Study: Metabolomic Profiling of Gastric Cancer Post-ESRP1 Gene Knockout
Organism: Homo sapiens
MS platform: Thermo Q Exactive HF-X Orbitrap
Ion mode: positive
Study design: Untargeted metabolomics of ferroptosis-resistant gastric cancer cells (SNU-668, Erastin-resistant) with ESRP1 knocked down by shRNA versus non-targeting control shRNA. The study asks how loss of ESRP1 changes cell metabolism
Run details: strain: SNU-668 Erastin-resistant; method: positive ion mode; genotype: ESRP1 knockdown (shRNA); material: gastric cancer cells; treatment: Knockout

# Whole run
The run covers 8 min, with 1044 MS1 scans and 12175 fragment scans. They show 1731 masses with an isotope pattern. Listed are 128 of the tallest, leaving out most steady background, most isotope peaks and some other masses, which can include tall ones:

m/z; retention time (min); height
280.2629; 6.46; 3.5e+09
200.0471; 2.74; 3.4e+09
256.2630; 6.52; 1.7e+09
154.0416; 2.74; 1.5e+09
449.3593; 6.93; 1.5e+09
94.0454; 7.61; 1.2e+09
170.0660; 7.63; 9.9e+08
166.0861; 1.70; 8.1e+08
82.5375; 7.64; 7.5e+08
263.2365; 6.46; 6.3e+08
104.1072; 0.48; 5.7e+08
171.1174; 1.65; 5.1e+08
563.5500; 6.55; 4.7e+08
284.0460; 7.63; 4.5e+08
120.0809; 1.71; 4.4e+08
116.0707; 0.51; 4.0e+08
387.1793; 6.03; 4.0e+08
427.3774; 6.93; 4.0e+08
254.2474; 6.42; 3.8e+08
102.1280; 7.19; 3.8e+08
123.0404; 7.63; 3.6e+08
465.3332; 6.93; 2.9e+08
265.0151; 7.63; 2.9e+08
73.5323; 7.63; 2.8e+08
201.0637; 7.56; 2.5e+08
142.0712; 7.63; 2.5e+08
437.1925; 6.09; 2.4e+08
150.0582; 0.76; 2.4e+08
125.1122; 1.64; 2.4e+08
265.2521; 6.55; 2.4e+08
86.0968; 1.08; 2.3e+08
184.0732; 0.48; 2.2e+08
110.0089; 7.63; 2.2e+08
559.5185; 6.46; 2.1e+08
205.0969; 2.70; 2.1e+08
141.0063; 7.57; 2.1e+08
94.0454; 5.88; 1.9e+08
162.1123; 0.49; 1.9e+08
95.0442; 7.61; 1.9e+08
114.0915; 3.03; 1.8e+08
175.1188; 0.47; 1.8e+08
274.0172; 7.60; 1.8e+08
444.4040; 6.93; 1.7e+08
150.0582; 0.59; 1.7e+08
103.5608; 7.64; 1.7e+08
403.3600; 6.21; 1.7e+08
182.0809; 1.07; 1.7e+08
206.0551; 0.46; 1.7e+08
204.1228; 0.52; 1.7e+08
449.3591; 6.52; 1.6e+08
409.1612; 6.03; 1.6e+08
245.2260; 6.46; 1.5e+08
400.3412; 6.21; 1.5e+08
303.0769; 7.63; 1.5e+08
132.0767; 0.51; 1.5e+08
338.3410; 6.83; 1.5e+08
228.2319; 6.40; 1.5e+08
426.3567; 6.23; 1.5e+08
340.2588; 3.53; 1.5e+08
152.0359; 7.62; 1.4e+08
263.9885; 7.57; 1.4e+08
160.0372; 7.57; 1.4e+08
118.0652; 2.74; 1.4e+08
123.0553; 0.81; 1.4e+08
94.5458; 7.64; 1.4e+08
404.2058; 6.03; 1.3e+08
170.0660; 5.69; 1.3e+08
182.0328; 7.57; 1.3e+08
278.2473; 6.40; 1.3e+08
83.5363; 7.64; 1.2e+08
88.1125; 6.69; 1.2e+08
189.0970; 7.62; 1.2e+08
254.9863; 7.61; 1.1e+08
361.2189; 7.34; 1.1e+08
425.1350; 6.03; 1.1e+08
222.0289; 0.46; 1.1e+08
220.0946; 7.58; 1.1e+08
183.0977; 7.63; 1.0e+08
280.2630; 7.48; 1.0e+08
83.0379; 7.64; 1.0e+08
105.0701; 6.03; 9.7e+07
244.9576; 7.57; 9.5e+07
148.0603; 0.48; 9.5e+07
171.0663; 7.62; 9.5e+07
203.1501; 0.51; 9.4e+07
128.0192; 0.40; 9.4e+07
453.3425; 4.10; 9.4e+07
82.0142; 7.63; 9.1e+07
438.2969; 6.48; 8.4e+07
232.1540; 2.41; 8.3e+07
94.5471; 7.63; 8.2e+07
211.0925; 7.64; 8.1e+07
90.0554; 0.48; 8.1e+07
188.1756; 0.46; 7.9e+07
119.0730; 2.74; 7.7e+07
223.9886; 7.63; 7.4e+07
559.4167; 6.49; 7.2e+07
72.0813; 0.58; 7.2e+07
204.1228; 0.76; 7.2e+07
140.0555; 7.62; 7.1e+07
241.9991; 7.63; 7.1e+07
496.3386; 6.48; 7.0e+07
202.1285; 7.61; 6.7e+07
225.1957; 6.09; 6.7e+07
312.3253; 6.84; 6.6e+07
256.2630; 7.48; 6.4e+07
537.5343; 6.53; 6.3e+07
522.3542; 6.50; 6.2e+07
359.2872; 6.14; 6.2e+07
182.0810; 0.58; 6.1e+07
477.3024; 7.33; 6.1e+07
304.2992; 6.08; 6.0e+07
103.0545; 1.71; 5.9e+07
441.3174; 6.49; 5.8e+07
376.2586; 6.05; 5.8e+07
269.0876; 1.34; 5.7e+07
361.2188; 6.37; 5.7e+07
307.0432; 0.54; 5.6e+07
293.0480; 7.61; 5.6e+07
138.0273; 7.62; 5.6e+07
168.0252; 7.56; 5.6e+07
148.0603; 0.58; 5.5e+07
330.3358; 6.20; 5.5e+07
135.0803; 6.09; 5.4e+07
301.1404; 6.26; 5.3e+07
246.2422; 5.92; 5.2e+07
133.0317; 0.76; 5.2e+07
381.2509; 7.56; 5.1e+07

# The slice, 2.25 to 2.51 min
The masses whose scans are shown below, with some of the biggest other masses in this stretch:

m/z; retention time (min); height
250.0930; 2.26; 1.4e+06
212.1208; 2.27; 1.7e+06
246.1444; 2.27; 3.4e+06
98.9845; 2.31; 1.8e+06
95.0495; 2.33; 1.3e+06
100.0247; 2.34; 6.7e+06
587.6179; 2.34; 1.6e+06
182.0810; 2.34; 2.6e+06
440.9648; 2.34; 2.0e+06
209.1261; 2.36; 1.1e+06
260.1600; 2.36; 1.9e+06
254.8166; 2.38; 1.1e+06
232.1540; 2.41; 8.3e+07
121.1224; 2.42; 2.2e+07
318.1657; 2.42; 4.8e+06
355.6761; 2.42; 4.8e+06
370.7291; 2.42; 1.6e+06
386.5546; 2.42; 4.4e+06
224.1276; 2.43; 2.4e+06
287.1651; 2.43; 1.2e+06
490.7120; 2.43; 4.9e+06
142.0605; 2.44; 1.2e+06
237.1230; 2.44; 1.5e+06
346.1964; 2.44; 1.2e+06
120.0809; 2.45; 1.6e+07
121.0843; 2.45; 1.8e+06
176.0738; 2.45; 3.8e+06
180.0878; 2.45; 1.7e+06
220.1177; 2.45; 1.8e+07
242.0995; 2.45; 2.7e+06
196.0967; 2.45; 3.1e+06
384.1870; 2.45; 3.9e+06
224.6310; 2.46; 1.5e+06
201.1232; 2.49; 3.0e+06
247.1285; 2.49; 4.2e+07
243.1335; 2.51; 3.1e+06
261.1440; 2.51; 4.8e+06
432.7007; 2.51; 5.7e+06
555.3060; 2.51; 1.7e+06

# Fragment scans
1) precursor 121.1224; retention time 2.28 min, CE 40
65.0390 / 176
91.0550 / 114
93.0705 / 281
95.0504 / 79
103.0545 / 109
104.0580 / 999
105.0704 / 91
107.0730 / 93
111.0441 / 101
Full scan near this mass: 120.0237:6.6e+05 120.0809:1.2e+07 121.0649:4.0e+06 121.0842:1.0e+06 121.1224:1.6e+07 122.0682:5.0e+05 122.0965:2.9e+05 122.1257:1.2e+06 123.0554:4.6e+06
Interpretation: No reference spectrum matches. No confident formula.

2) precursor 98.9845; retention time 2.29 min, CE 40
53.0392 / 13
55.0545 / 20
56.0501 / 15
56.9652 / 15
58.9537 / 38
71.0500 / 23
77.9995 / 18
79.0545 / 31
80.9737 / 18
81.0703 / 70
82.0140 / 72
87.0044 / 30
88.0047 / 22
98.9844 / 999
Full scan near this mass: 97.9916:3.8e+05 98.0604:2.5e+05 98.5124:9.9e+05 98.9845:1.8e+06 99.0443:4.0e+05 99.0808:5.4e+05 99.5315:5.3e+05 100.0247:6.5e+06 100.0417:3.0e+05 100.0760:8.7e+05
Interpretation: Tentative composition H4O4P+. Possibly formed in the source. The spectrum may be mixed.

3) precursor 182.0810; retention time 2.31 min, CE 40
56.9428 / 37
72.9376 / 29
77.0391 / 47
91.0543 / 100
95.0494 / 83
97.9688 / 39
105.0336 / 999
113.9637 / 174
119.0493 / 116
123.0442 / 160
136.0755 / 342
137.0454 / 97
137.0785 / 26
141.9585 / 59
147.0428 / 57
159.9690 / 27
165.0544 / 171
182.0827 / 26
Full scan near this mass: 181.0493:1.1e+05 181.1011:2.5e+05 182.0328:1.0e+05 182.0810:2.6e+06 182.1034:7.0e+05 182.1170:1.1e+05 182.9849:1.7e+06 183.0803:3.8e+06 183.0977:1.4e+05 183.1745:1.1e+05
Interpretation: Ion C9H12NO3+, likely [M+H]+ of C9H11NO3; structure open. Confidence 0.85.
Annotated peaks:
182.0827 C9H12NO3+ (precursor)
165.0544 C9H9O3+ loss of NH3
136.0755 C8H10NO+ loss of CH2O2
123.0442 C7H7O2+ loss of C2H5NO
119.0493 C8H7O+ loss of CH5NO2
105.0336 C7H5O+ loss of C2H7NO2
95.0494 C6H7O+ loss of C3H5NO2
91.0543 C7H7+ loss of C2H5NO3
77.0391 C6H5+

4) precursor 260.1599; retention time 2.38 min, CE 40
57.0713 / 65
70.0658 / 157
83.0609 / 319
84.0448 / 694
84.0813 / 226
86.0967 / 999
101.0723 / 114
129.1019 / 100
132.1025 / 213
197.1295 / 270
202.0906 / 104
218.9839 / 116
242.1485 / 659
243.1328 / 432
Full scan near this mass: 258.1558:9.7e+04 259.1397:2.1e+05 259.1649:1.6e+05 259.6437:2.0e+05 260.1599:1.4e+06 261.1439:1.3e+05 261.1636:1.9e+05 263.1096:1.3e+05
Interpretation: Ion C11H22N3O4+, likely [M+H]+ of C11H21N3O4; structure open. Confidence 0.95. Class: Carboxylic acids and derivatives.
Possible structures for C11H21N3O4 [M+H]+ (probability):
Gln-Ile, CCC(C)C(NC(=O)C(N)CCC(N)=O)C(=O)O (0.13)
Gln-Leu, CC(C)CC(NC(=O)C(N)CCC(N)=O)C(=O)O (0.04)
not listed (0.83)
Annotated peaks:
197.1295 C10H17N2O2+ loss of CH5NO2
132.1025 C6H14NO2+
129.1019 C6H13N2O+
86.0967 C5H12N+
84.0813 C5H10N+
84.0448 C4H6NO+
83.0609 C4H7N2+
70.0658 C4H8N+

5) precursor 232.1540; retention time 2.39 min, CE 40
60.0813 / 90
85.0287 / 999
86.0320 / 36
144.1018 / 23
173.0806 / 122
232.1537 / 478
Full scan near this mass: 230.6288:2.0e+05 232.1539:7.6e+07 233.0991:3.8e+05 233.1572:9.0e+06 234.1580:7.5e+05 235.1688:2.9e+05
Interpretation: [M+H]+ of CAR 4:0, C11H21NO4; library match, given at the level the spectrum supports. Belongs to acylcarnitine.
Annotated peaks:
232.1537 C11H22NO4+ (precursor)
173.0806 C8H13O4+ loss of C3H9N
144.1018 C7H14NO2+ loss of C4H8O2
85.0287 C4H5O2+
60.0813 C3H10N+

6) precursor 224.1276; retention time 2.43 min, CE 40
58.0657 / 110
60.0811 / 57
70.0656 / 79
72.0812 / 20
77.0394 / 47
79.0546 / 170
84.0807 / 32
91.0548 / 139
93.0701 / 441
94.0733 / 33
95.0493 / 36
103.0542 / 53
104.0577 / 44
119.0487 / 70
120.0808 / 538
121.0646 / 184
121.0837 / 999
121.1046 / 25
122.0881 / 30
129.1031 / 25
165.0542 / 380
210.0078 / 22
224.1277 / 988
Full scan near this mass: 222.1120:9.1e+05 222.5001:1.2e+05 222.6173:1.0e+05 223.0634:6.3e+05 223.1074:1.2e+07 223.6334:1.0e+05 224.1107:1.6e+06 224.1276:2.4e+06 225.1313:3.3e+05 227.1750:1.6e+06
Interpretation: Tentative composition C12H18NO3+. Confidence 0.82.
Annotated peaks:
224.1277 C12H18NO3+ (precursor)
165.0542 C9H9O3+ loss of C3H9N
121.0646 C8H9O+
120.0808 C8H10N+
119.0487 C8H7O+
103.0542 C8H7+
93.0701 C7H9+
91.0548 C7H7+
79.0546 C6H7+
77.0394 C6H5+
70.0656 C4H8N+
60.0811 C3H10N+
58.0657 C3H8N+

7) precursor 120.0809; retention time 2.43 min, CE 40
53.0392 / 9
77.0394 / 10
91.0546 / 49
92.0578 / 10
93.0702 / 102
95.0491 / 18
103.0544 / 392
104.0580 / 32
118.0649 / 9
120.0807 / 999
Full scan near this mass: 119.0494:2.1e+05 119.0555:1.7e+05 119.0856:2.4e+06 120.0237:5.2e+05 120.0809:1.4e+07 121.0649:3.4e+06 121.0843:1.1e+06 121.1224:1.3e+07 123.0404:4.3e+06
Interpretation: Ion formula C8H10N+; adduct and structure open. Possibly formed in the source. Confidence 1.00.
Annotated peaks:
120.0807 C8H10N+ (precursor)
103.0544 C8H7+ loss of NH3
93.0702 C7H9+ loss of HCN
91.0546 C7H7+ loss of CH3N

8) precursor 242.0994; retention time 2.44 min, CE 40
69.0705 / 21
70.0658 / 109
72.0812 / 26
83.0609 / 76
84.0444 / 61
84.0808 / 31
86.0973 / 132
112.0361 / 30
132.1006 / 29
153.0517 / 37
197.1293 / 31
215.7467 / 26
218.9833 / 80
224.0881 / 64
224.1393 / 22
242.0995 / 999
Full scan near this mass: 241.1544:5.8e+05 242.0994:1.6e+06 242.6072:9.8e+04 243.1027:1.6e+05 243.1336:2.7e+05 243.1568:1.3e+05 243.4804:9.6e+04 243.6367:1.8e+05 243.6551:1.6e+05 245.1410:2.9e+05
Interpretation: Ion C9H17NNaO5+, likely [M+Na]+ of C9H17NO5; structure open. Confidence 0.95.
Possible structures for C9H17NO5 [M+Na]+ (probability):
pantothenic acid, CC(C)(CO)C(O)C(=O)NCCC(=O)O (0.42)
not listed (0.58)
Annotated peaks:
242.0995 C9H17NNaO5+ (precursor)
153.0517 C6H10NaO3+ loss of C3H7NO2
112.0361 C3H7NNaO2+
86.0973 C5H12N+
84.0808 C5H10N+
84.0444 C4H6NO+
72.0812 C4H10N+
70.0658 C4H8N+
69.0705 C5H9+

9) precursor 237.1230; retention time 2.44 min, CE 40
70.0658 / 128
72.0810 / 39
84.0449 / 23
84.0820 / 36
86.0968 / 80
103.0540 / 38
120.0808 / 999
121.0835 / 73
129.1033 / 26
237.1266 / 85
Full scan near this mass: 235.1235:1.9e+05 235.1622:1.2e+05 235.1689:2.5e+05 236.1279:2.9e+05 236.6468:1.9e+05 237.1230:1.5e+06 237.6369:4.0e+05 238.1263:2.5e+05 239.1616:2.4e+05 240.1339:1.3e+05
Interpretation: Ion C12H17N2O3+, likely [M+H]+ of C12H16N2O3; structure open. Confidence 0.96. Class: Carboxylic acids and derivatives.
Annotated peaks:
120.0808 C8H10N+
86.0968 C5H12N+
70.0658 C4H8N+

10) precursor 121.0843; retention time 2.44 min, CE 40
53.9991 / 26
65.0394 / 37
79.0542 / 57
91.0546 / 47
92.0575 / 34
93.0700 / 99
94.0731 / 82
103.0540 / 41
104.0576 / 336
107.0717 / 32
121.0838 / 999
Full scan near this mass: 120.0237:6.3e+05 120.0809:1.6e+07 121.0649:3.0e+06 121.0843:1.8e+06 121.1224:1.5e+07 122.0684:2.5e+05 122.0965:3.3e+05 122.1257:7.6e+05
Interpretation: Ion formula C8H10N+; adduct and structure open. The selected precursor is its M+1 isotope peak. The spectrum may be mixed.

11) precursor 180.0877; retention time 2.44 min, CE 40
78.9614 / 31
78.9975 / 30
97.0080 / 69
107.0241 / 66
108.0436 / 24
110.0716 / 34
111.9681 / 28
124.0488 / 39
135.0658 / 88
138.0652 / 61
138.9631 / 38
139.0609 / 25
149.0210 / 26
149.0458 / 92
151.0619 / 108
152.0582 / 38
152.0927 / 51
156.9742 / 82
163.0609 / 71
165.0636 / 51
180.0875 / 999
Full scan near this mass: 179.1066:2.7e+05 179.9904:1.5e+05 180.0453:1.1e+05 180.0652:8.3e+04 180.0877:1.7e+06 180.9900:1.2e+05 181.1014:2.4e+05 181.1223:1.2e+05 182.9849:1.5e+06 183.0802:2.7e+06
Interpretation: Tentative composition C7H10N5O+. Confidence 0.60.
Possible structures for C7H9N5O [M+H]+ (probability):
2-amino-6-methyl-7,8-dihydro-3H-pteridin-4-one, CC1=Nc2c(nc(N)[nH]c2=O)NC1 (0.04)
2-amino-8-methyl-3,7-dihydropteridin-4-one, CN1CC=Nc2c1nc(N)[nH]c2=O (0.03)
2-amino-6-methyl-3,5-dihydropyrimido[4,5-d]pyrimidin-4-one, CN1C=Nc2nc(N)[nH]c(=O)c2C1 (0.03)
not listed (0.90)
Annotated peaks:
180.0875 C7H10N5O+ (precursor)
163.0609 C7H7N4O+ loss of NH3
152.0927 C6H10N5+ loss of CO
151.0619 C6H7N4O+ loss of CH3N
149.0458 C6H5N4O+ loss of CH5N
139.0609 C5H7N4O+ loss of C2H3N
135.0658 C6H7N4+ loss of CH3NO
110.0716 C5H8N3+ loss of C2H2N2O
107.0241 C5H3N2O+ loss of C2H7N3

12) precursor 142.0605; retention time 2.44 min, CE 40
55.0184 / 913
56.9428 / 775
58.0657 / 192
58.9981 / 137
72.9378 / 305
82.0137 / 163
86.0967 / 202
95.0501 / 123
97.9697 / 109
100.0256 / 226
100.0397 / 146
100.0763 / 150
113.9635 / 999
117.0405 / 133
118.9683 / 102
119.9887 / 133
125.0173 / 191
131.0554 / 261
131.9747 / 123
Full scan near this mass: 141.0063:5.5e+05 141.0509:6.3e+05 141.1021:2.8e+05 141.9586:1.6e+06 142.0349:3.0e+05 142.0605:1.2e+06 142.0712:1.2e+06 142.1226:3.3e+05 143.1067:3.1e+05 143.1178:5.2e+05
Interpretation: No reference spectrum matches. No confident formula. Small ions: 100.0397 C4H6NO2+, 58.0657 C3H8N+, 55.0184 C3H3O+. The spectrum may be mixed.

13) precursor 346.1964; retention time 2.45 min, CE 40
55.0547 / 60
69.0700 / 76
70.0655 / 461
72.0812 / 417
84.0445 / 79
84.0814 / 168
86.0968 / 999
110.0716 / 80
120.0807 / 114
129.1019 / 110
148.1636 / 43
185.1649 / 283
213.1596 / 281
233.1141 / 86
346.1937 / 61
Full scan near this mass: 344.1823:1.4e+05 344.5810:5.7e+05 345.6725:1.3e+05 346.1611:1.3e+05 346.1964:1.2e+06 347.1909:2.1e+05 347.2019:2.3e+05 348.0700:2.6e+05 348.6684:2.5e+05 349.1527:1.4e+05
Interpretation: Ion C15H28N3O6+, likely [M+H]+ of C15H27N3O6; structure open. Confidence 0.93. Class: Polypeptides. This scan alone may not settle the call.
Annotated peaks:
346.1937 C15H28N3O6+ (precursor)
233.1141 C9H17N2O5+
213.1596 C11H21N2O2+
185.1649 C10H21N2O+
129.1019 C6H13N2O+
120.0807 C8H10N+
110.0716 C5H8N3+
86.0968 C5H12N+
84.0814 C5H10N+
84.0445 C4H6NO+
72.0812 C4H10N+
70.0655 C4H8N+
69.0700 C5H9+
55.0547 C4H7+

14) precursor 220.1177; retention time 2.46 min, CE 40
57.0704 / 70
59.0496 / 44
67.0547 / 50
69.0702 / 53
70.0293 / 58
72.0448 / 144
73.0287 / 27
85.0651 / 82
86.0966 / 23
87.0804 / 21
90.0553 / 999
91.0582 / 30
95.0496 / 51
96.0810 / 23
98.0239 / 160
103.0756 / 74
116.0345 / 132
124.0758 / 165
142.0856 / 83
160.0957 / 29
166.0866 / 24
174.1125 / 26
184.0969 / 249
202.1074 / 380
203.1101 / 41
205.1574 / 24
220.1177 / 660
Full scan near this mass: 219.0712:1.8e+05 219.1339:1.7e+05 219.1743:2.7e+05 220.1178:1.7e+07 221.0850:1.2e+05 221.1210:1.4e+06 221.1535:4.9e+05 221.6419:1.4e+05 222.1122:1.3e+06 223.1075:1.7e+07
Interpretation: Appears at about the same time as scan 8, and the two masses fit one molecule, C9H17NO5, as [M+Na]+ there and [M+H]+ here. pantothenic acid, C9H17NO5, [M+H]+, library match (level 2). SMILES CC(C)(CO)C(O)C(=O)NCCC(=O)O. Compound class: Organooxygen compounds.
Annotated peaks:
220.1177 C9H18NO5+ (precursor)
202.1074 C9H16NO4+ loss of H2O
184.0969 C9H14NO3+ loss of 2 H2O
174.1125 C8H16NO3+ loss of CH2O2
166.0866 C9H12NO2+ loss of 3 H2O
142.0856 C7H12NO2+ loss of C2H6O3
124.0758 C7H10NO+
116.0345 C4H6NO3+ (piece *C(=O)NCCC(=O)O)
103.0756 C5H11O2+ (piece *C(O)C(C)(C)CO)
98.0239 C4H4NO2+
95.0496 C6H7O+
90.0553 C3H8NO2+
87.0804 C5H11O+
86.0966 C5H12N+
85.0651 C5H9O+
73.0287 C3H5O2+
72.0448 C3H6NO+
70.0293 C3H4NO+
69.0702 C5H9+
67.0547 C5H7+
59.0496 C3H7O+
57.0704 C4H9+

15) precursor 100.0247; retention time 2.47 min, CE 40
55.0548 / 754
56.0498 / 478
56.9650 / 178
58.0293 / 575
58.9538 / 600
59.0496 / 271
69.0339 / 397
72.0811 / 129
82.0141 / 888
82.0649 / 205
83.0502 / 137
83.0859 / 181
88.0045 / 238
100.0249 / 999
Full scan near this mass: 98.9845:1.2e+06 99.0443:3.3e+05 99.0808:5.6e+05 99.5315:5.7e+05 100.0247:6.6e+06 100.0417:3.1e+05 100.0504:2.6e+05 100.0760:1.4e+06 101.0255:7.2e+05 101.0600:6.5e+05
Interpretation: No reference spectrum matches. No confident formula. Neutral losses: H2O to 82.0141.

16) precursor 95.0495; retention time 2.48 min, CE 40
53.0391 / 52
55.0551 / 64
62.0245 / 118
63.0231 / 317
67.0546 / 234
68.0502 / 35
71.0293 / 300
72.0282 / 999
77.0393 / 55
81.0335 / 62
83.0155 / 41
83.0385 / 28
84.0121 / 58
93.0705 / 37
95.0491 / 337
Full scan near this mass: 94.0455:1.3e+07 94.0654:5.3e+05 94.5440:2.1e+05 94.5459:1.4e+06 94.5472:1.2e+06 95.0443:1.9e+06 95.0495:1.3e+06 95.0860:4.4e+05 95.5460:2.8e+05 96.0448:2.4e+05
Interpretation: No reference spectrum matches. No confident formula. Neutral losses: CH4O to 63.0231. Small ions: 81.0335 C5H5O+, 77.0393 C6H5+, 67.0546 C5H7+, 63.0231 C5H3+, 53.0391 C4H5+. The spectrum may be mixed.

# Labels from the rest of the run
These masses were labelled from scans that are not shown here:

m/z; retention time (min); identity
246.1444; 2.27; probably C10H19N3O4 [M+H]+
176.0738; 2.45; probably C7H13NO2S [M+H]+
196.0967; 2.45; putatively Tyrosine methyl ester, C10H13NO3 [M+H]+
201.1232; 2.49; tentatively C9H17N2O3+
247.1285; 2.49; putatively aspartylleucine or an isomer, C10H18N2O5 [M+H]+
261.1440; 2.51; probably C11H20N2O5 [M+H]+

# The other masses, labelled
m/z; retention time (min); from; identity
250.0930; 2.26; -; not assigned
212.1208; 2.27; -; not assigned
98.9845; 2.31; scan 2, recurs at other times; tentatively H4O4P+ (the spectrum may be mixed) (perhaps background, or a peak's tail)
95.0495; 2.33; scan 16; not assigned
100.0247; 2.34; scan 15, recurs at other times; not assigned (perhaps background, or a peak's tail)
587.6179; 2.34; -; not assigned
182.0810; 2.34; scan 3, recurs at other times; probably C9H11NO3 [M+H]+ (perhaps background, or a peak's tail)
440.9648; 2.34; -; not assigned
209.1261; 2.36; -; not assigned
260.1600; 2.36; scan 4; probably C11H21N3O4 [M+H]+
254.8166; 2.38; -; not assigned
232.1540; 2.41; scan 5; putatively CAR 4:0, C11H21NO4 [M+H]+
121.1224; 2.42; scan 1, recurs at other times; not assigned (perhaps background, or a peak's tail)
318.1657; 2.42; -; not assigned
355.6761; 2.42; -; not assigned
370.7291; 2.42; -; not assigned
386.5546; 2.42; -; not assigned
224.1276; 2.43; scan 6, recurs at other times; tentatively C12H18NO3+ (perhaps background, or a peak's tail)
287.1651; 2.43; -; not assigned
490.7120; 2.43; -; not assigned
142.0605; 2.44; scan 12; not assigned
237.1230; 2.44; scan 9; probably C12H16N2O3 [M+H]+
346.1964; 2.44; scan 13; probably C15H27N3O6 [M+H]+
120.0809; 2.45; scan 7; C8H10N+
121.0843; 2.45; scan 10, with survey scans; probably an isotope peak of 120.0809
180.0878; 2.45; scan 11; tentatively C7H10N5O+
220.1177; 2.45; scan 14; putatively pantothenic acid, C9H17NO5 [M+H]+
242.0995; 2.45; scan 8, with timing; probably [M+Na]+ of the molecule that gives 220.1177 (putatively pantothenic acid)
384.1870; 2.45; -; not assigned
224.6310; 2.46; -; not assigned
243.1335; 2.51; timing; probably [M+H-H2O]+ of the molecule that gives 261.1440 (C11H20N2O5)
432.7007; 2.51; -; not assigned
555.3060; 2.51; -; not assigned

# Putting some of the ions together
- At 2.45 min, 2 masses probably come from one molecule, putatively pantothenic acid (C9H17NO5): 220.1177 [M+H]+ and 242.0995 [M+Na]+.
- At 2.51 min, 2 masses probably come from one molecule, C11H20N2O5: 261.1440 [M+H]+ and 243.1335 [M+H-H2O]+.